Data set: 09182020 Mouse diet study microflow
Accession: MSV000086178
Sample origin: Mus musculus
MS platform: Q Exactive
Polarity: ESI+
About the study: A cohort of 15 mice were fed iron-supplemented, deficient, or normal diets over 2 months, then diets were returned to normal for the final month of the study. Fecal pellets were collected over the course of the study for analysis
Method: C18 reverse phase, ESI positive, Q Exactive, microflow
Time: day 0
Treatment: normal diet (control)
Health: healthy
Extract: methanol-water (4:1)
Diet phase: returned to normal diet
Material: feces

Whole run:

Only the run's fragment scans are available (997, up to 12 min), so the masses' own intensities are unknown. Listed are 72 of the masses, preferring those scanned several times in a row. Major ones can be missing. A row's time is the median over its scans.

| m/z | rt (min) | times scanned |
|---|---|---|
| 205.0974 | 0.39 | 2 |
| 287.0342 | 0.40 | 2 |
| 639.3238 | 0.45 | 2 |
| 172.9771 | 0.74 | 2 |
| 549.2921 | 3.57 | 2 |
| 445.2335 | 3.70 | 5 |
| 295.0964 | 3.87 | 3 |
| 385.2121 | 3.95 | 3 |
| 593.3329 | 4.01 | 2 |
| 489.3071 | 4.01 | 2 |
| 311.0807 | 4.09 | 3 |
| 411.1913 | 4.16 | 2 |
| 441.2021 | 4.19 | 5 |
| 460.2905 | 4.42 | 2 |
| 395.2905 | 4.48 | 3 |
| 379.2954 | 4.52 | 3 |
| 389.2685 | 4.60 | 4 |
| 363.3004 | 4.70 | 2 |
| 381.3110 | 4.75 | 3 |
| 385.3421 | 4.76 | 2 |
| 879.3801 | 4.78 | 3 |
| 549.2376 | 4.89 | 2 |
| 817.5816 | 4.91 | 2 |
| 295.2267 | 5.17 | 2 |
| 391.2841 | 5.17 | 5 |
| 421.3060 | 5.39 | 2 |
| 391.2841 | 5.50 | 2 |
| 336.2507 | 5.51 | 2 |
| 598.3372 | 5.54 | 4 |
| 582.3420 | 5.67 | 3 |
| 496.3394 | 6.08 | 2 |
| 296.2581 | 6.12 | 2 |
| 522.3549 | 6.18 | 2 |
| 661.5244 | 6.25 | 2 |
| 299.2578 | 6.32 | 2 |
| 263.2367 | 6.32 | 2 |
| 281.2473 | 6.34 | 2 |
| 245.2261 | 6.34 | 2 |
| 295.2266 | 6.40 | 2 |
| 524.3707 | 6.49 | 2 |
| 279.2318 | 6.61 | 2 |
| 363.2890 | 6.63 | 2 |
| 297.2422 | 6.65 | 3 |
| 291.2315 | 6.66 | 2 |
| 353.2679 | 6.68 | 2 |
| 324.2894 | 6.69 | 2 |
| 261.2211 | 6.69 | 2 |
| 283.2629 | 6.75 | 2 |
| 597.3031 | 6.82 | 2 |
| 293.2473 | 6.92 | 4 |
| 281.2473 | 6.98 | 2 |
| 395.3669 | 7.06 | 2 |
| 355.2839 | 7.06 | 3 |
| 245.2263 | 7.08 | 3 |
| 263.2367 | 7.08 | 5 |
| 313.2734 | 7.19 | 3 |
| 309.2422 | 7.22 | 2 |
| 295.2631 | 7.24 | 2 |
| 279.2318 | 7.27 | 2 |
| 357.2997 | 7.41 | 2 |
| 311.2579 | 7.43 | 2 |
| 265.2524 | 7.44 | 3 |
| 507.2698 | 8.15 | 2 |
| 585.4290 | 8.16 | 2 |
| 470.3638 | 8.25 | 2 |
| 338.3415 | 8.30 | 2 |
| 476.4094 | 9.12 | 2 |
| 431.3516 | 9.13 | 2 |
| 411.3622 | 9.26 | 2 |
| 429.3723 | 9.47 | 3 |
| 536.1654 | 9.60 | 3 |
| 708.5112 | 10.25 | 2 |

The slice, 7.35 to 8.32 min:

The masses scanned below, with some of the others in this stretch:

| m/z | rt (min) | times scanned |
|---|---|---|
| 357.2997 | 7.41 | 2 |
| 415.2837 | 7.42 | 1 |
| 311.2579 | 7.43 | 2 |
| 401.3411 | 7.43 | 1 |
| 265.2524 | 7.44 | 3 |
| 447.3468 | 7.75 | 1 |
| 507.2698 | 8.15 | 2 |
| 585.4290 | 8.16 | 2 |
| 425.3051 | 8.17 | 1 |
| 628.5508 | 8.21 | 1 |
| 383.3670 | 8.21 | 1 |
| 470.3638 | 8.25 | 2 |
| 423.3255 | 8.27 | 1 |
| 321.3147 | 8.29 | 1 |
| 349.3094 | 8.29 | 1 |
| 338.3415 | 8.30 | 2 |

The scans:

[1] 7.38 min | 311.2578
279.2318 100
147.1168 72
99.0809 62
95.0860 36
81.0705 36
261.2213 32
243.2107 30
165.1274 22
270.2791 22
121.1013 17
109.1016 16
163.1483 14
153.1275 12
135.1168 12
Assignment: Ion formula C19H35O3+; adduct and structure open. Class: Fatty Acyls.
Assigned peaks: 81.0705 = C6H9+ | 95.0860 = C7H11+ | 99.0809 = C6H11O+ | 109.1016 = C8H13+ | 135.1168 = C10H15+ | 147.1168 = C11H15+ | 153.1275 = C10H17O+ | 163.1483 = C12H19+ | 165.1274 = C11H17O+ | 243.2107 = C18H27+ | 261.2213 = C18H29O+ | 279.2318 = C18H31O2+ loss of CH4O

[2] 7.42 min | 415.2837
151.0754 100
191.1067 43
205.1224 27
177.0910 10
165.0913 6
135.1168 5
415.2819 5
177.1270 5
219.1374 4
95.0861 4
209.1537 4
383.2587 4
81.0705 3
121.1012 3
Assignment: Likely formula C26H38O4 ([M+H]+, ion C26H39O4+). Class: Prenol lipids.
Assigned peaks: 135.1168 = C10H15+ | 151.0754 = C9H11O2+ | 165.0913 = C10H13O2+ | 177.0910 = C11H13O2+ | 177.1270 = C12H17O+ | 191.1067 = C12H15O2+ | 205.1224 = C13H17O2+ | 415.2819 = precursor
Candidates for C26H38O4 [M+H]+, with the chance of each: COC(=O)CCC(C)=CCCC(C)=CCCC1(C)CCc2cc(O)c(C)c(C)c2O1 (in silico) (15%) | 11'-Carboxy-alpha-tocotrienol, CC(=CCCC1(C)CCc2c(C)c(O)c(C)c(C)c2O1)CCC=C(C)CCC(=O)O (5%) | COC(=O)CCC(C)=CCCC(C)=CCCC1(C)CCc2cc(OC)cc(C)c2O1 (in silico) (3%) | something else (77%)

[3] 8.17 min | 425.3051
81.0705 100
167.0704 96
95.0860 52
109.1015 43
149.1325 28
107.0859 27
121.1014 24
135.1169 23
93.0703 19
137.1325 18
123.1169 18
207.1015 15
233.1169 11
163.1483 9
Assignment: Ion formula C28H41O3+; adduct and structure open. Class: Prenol lipids.
Assigned peaks: 81.0705 = C6H9+ | 93.0703 = C7H9+ | 95.0860 = C7H11+ | 107.0859 = C8H11+ | 109.1015 = C8H13+ | 123.1169 = C9H15+ | 135.1169 = C10H15+ | 137.1325 = C10H17+ | 149.1325 = C11H17+ | 163.1483 = C12H19+ | 167.0704 = C9H11O3+ | 207.1015 = C12H15O3+ | 233.1169 = C14H17O3+

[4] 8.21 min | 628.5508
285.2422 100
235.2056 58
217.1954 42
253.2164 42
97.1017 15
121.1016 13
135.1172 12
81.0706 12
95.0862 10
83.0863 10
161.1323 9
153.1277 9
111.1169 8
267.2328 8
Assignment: Tentative composition C37H74NO6+.
Assigned peaks: 81.0706 = C6H9+ | 83.0863 = C6H11+ | 95.0862 = C7H11+ | 97.1017 = C7H13+ | 111.1169 = C8H15+ | 135.1172 = C10H15+ | 153.1277 = C10H17O+ | 161.1323 = C12H17+ | 217.1954 = C16H25+ | 235.2056 = C16H27O+ | 253.2164 = C16H29O2+ | 267.2328 = C17H31O2+ | 285.2422 = C17H33O3+

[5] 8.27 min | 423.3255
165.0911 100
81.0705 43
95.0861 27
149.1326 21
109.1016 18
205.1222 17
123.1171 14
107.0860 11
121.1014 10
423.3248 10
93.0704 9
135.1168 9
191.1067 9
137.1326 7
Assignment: Ion formula C29H43O2+; adduct and structure open. Class: Prenol lipids.
Assigned peaks: 81.0705 = C6H9+ | 93.0704 = C7H9+ | 95.0861 = C7H11+ | 107.0860 = C8H11+ | 109.1016 = C8H13+ | 123.1171 = C9H15+ | 135.1168 = C10H15+ | 137.1326 = C10H17+ | 149.1326 = C11H17+ | 165.0911 = C10H13O2+ | 191.1067 = C12H15O2+ | 205.1222 = C13H17O2+ | 423.3248 = precursor

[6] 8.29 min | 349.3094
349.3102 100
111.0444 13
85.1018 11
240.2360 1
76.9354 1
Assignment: Ion formula C23H41O2+; adduct and structure open.
Assigned peaks: 85.1018 = C6H13+ | 111.0444 = C6H7O2+ | 349.3102 = precursor
Candidates for C23H40O2 [M+H]+, with the chance of each: 4-heptadecoxyphenol, CCCCCCCCCCCCCCCCCOc1ccc(O)cc1 (33%) | 5-Heptadecylresorcinol, CCCCCCCCCCCCCCCCCc1cc(O)cc(O)c1 (6%) | 2-decoxy-4-heptylphenol, CCCCCCCCCCOc1cc(CCCCCCC)ccc1O (5%) | something else (56%)

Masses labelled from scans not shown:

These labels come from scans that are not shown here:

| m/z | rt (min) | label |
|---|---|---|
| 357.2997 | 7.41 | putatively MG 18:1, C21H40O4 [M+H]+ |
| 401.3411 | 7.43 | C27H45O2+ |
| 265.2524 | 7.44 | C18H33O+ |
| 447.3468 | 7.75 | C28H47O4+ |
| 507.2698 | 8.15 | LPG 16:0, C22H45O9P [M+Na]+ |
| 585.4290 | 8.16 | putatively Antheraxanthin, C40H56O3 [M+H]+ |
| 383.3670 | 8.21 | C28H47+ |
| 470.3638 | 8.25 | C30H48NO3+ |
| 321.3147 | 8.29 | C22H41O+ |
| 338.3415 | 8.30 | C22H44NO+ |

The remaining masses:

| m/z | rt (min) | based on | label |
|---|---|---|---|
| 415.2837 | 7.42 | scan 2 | probably C26H38O4 [M+H]+ |
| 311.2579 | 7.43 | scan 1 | C19H35O3+ |
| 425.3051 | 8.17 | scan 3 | C28H41O3+ |
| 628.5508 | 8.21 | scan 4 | tentatively C37H74NO6+ |
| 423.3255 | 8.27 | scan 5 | C29H43O2+ |
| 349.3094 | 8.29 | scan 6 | C23H41O2+ |